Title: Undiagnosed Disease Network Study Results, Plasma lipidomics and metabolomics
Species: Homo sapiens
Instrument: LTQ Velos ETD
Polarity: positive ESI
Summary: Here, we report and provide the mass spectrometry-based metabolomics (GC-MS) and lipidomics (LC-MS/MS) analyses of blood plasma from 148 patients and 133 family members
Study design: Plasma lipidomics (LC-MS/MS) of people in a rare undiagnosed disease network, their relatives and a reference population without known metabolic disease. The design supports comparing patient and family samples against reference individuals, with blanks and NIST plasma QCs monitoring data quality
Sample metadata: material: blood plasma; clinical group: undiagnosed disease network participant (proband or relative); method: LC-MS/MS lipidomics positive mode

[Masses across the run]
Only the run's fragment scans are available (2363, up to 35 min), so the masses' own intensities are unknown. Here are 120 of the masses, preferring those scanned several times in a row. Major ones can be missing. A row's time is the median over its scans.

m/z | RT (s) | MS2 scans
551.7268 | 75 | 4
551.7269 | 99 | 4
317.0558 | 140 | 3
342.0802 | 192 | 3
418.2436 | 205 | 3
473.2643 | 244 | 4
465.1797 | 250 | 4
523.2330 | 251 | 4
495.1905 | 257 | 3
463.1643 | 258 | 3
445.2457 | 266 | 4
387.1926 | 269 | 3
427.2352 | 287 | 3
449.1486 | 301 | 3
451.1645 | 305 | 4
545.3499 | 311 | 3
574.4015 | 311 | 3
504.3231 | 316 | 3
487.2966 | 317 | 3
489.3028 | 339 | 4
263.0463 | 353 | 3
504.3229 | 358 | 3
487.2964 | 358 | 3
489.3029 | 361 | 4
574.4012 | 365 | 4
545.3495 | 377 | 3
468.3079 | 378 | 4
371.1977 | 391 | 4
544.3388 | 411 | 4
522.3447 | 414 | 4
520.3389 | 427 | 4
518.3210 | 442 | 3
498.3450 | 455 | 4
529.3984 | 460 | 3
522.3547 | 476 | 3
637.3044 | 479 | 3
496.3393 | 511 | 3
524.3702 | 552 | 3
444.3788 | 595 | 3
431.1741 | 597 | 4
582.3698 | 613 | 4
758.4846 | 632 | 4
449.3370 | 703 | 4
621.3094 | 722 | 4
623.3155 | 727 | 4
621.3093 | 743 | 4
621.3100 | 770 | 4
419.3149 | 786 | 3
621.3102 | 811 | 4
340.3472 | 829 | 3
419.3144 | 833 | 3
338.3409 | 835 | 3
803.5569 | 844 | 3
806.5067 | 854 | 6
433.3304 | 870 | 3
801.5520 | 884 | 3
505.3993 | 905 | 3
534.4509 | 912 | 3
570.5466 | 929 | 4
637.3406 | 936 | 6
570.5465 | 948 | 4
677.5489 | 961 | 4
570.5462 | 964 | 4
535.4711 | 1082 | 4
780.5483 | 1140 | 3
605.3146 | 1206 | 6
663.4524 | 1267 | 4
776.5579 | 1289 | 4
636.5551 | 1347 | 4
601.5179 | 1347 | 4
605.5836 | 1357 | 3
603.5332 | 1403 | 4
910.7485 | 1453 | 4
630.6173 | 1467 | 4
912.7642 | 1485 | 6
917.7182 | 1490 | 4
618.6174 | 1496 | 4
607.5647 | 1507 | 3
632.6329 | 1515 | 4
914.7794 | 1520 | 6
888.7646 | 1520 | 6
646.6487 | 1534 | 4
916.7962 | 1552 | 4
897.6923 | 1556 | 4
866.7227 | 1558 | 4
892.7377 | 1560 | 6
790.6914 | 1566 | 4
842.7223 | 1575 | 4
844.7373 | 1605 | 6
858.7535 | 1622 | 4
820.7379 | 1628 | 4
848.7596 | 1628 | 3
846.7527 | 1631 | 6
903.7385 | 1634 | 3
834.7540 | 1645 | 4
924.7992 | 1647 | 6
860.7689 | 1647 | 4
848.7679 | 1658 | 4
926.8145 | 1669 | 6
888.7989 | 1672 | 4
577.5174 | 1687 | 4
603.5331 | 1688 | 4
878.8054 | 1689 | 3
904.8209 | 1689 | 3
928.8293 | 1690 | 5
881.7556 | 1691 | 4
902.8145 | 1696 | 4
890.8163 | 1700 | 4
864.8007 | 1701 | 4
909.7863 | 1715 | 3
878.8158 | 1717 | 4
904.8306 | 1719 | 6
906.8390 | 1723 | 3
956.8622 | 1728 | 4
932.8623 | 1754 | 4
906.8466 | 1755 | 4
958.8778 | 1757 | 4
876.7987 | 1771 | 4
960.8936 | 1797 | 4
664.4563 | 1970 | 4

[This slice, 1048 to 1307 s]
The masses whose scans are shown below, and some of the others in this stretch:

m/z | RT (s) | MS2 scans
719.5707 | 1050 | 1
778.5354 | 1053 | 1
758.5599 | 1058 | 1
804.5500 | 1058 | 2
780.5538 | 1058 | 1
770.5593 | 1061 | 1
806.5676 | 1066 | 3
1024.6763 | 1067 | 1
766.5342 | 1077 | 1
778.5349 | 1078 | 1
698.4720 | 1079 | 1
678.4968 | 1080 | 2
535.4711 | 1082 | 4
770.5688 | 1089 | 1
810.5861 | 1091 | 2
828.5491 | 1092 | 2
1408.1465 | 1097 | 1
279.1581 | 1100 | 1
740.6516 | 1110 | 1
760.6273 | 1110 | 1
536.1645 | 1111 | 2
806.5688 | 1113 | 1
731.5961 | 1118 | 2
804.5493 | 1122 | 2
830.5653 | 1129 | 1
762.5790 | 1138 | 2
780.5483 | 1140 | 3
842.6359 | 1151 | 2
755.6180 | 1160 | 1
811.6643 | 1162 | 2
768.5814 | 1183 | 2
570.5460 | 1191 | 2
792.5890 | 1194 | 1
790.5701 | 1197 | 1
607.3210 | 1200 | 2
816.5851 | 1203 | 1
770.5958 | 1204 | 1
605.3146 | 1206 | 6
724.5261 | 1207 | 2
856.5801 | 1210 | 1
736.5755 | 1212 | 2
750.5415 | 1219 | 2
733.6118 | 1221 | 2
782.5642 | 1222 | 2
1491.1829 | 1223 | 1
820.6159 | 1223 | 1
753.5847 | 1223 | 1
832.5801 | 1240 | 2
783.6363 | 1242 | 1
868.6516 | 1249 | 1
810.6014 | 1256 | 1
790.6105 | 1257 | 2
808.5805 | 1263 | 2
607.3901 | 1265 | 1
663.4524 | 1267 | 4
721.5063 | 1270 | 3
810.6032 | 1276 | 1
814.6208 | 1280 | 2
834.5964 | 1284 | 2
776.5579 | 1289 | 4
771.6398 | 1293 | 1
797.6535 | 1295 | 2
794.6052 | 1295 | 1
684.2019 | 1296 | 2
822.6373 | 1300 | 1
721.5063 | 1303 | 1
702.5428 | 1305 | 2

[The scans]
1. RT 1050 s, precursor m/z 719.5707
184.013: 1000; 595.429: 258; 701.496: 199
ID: A weak lead: SM 34:1;O3, C39H79N2O7P, [M+H]+. This scan alone may not settle the call. Confidence 0.60.

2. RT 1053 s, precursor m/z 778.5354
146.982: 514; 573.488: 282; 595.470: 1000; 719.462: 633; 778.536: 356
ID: Ion formula probably C42H78NNaO8P+. Confidence 0.51.
Assigned peaks: 146.982 = C2H5NaO4P+; 573.488 = C37H65O4+; 719.462 = C39H69NaO8P+ loss of C3H9N; 778.536 = C42H78NNaO8P+ (precursor)

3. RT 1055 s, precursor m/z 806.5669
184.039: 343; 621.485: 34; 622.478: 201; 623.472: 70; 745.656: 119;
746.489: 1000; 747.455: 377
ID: Probably PC 38:6, C46H80NO8P, as [M+H]+. Confidence 0.80.
Assigned peaks: 184.039 = C11H6NO2+; 622.478 = C33H69NO7P+; 746.489 = C43H71O8P+•

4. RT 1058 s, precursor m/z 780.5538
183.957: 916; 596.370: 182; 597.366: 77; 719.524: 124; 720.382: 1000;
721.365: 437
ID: Ion formula probably C44H79NO8P+. Some main peaks are unassigned, so the spectrum may be mixed.

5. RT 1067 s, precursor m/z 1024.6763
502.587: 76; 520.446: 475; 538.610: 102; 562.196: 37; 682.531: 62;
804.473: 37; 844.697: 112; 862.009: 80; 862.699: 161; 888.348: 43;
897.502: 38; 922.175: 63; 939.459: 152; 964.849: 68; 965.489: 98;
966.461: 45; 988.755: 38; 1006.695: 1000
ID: Ion formula probably C52H98NO18+. This scan alone may not settle the call. Some main peaks are unassigned, so the spectrum may be mixed.

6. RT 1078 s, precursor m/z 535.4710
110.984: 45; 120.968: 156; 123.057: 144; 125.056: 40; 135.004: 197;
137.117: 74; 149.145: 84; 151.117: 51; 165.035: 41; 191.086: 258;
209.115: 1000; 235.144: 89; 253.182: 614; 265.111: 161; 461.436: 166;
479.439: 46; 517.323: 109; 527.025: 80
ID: Ion formula C34H63O4+; adduct and structure open. This scan alone may not settle the call.

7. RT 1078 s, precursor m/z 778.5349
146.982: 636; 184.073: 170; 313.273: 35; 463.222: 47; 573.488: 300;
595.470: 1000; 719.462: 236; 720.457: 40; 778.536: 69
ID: Ion formula probably C42H78NNaO8P+. Confidence 0.51.
Assigned peaks: 146.982 = C2H5NaO4P+; 463.222 = C23H37NaO6P+; 573.488 = C37H65O4+; 719.462 = C39H69NaO8P+ loss of C3H9N; 778.536 = C42H78NNaO8P+ (precursor)

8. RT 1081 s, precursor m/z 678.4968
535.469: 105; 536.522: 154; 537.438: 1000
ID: A weak lead: PE 31:1, C36H70NO8P, [M+H]+. The selected precursor is its M+2 isotope peak. Confidence 0.50.

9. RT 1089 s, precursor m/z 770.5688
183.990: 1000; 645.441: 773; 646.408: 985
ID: Ion formula C43H81NO8P+; adduct and structure open. This scan alone may not settle the call.

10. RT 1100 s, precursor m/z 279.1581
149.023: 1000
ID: Likely formula C16H22O4 ([M+H]+, ion C16H23O4+). Confidence 0.81.
Chance of each structure for C16H22O4 [M+H]+: 0.29 Dibutyl phthalate, CCCCOC(=O)c1ccccc1C(=O)OCCCC; 0.06 Diisobutyl phthalate, CC(C)COC(=O)c1ccccc1C(=O)OCC(C)C; 0.05 Octyl hydrogen phthalate, CCCCCCCCOC(=O)c1ccccc1C(=O)O; 0.60 not listed
Assigned peaks: 149.023 = C8H5O3+

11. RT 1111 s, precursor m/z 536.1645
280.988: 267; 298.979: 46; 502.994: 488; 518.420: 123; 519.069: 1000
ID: Reads as siloxane background ion. This scan alone may not settle the call. Confidence 0.93.

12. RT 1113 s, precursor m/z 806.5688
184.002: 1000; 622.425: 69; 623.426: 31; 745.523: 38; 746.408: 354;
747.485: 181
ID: Ion formula probably C46H81NO8P+.

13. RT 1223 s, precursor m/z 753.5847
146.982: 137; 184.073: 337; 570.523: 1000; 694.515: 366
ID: Probably SM 36:1;O2, C41H83N2O6P, as [M+Na]+. Confidence 0.77.
Assigned peaks: 146.982 = C2H5NaO4P+; 694.515 = C38H74NNaO6P+ loss of C3H9N

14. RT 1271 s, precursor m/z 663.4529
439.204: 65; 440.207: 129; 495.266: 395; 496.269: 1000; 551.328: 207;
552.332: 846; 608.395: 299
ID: [M+H]+ of C42H63O4P, probably Tris(2,4-di-tert-butylphenyl)phosphate, CC(C)(C)c1ccc(OP(=O)(Oc2ccc(C(C)(C)C)cc2C(C)(C)C)Oc2ccc(C(C)(C)C)cc2C(C)(C)C)c(C(C)(C)C)c1.

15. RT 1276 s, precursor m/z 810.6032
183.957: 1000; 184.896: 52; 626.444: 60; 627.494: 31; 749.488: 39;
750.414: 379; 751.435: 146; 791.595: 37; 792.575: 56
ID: Ion formula probably C46H85NO8P+. This scan alone may not settle the call.

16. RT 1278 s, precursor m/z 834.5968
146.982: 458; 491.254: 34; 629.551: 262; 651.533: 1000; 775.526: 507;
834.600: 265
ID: Ion formula probably C46H86NNaO8P+. Confidence 0.59.
Assigned peaks: 146.982 = C2H5NaO4P+; 629.551 = C41H73O4+; 775.526 = C43H77NaO8P+ loss of C3H9N; 834.600 = C46H86NNaO8P+ (precursor)

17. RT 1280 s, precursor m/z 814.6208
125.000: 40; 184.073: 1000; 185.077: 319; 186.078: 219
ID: A weak lead: PC 38:3, C46H86NO8P, [M+H]+. The selected precursor is its M+2 isotope peak. Confidence 0.65.

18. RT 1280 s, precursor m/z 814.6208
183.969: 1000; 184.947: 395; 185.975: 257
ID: Ion formula probably C46H87NO8P+. The selected precursor is its M+2 isotope peak.

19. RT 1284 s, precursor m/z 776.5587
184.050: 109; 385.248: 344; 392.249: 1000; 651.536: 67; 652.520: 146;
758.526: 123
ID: Ion formula probably C45H79NO7P+. This scan alone may not settle the call. Confidence 0.70.
Assigned peaks: 651.536 = C43H71O4+; 758.526 = C45H75O7P+•

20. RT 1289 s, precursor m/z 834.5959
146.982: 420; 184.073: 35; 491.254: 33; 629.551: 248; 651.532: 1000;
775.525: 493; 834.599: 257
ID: Ion formula probably C46H86NNaO8P+. Confidence 0.59.
Assigned peaks: 146.982 = C2H5NaO4P+; 629.551 = C41H73O4+; 775.525 = C43H77NaO8P+ loss of C3H9N; 834.599 = C46H86NNaO8P+ (precursor)

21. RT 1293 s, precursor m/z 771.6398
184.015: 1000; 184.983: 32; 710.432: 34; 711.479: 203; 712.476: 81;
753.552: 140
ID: A weak lead: SM 39:2;O2, C44H87N2O6P, [M+H]+. This scan alone may not settle the call. Confidence 0.66.
Assigned peaks: 184.015 = C7H7NO3P+

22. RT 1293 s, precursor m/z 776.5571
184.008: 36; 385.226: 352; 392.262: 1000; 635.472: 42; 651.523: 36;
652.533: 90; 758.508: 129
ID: Ion formula probably C45H79NO7P+. Confidence 0.83. Class: Glycerophospholipids. This scan alone may not settle the call.
Assigned peaks: 385.226 = C23H31NO4+•

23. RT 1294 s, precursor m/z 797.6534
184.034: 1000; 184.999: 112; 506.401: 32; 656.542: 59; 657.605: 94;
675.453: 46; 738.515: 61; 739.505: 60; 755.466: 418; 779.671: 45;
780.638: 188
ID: Ion formula probably C46H90N2O6P+. This scan alone may not settle the call. Some main peaks are unassigned, so the spectrum may be mixed.

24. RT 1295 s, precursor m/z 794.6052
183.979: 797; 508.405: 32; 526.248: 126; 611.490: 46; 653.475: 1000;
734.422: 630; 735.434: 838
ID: Ion formula probably C46H85NO7P+. This scan alone may not settle the call.

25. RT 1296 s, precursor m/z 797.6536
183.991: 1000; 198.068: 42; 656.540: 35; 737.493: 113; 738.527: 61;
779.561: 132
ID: Ion formula probably C46H90N2O6P+. This scan alone may not settle the call.

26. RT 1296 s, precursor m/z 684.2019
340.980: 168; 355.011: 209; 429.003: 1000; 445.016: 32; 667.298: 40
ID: Reads as siloxane background ion. This scan alone may not settle the call. Confidence 0.93.

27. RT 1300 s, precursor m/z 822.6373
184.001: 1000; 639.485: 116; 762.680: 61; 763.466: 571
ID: A weak lead: PC O-40:5, C48H88NO7P, [M+H]+. This scan alone may not settle the call. Confidence 0.52.
Assigned peaks: 184.001 = C3H7NO6P+

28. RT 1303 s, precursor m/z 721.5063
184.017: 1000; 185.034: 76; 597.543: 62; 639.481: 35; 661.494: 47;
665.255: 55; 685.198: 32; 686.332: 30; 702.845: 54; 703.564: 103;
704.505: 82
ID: Ion formula probably C38H73O12+. This scan alone may not settle the call.

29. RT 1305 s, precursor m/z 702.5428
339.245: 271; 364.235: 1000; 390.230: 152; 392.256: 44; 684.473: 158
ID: Ion formula probably C39H77NO7P+. This scan alone may not settle the call.

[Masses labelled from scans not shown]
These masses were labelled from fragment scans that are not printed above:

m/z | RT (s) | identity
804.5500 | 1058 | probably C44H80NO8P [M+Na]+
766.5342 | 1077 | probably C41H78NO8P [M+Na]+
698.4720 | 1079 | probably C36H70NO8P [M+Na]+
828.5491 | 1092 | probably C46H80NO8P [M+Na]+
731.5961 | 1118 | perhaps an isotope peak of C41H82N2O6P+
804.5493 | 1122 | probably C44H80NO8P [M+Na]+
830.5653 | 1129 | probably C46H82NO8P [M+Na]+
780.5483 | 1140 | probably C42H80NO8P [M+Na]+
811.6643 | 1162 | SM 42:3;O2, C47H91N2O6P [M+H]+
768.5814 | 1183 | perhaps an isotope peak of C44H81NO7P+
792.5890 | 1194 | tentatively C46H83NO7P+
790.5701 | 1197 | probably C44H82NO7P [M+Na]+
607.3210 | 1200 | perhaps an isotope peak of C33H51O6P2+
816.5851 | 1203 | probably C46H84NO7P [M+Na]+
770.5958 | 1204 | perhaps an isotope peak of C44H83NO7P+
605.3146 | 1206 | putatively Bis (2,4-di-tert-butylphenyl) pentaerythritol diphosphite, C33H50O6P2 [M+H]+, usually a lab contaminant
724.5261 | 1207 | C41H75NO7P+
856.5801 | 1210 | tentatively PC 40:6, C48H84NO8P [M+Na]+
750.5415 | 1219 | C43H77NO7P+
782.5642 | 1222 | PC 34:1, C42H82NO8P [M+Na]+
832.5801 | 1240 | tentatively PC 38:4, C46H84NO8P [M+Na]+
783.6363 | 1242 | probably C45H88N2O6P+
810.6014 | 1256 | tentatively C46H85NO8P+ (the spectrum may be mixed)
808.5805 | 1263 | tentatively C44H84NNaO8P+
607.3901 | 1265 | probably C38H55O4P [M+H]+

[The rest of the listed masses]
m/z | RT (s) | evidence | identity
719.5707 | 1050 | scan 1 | tentatively SM 34:1;O3, C39H79N2O7P [M+H]+
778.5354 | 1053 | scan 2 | tentatively C42H78NNaO8P+
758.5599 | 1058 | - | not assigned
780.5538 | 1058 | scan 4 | tentatively C44H79NO8P+ (the spectrum may be mixed)
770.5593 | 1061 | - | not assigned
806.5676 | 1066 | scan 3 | likely PC 38:6, C46H80NO8P [M+H]+
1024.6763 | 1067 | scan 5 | tentatively C52H98NO18+ (the spectrum may be mixed)
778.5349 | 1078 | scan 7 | tentatively C42H78NNaO8P+
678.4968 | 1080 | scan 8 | perhaps an isotope peak of C36H71NO8P+
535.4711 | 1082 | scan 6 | probably C34H63O4+
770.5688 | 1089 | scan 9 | probably C43H81NO8P+
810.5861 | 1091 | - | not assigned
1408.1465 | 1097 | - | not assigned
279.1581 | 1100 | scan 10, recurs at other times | probably C16H22O4 [M+H]+ (perhaps background, or a peak's tail)
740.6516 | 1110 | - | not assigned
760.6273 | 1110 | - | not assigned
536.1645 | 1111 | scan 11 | probably a siloxane background ion
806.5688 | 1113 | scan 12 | tentatively C46H81NO8P+
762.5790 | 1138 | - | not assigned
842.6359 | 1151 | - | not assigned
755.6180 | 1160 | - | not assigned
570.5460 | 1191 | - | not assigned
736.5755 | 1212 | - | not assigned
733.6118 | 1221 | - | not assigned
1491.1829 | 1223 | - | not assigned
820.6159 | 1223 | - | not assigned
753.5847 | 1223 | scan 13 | likely SM 36:1;O2, C41H83N2O6P [M+Na]+
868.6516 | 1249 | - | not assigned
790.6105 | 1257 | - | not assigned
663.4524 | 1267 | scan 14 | likely Tris(2,4-di-tert-butylphenyl)phosphate, C42H63O4P [M+H]+, usually a lab contaminant
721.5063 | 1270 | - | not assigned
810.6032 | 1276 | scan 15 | tentatively C46H85NO8P+
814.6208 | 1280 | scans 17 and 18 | perhaps an isotope peak of C46H87NO8P+
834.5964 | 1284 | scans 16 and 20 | tentatively C46H86NNaO8P+
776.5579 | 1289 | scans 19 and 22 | tentatively C45H79NO7P+
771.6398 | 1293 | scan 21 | tentatively SM 39:2;O2, C44H87N2O6P [M+H]+
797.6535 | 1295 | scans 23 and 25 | tentatively C46H90N2O6P+ (the spectrum may be mixed)
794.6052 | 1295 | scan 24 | tentatively C46H85NO7P+
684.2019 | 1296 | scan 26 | probably a siloxane background ion
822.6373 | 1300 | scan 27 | tentatively PC O-40:5, C48H88NO7P [M+H]+
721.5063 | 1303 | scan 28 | tentatively C38H73O12+
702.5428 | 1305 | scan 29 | tentatively C39H77NO7P+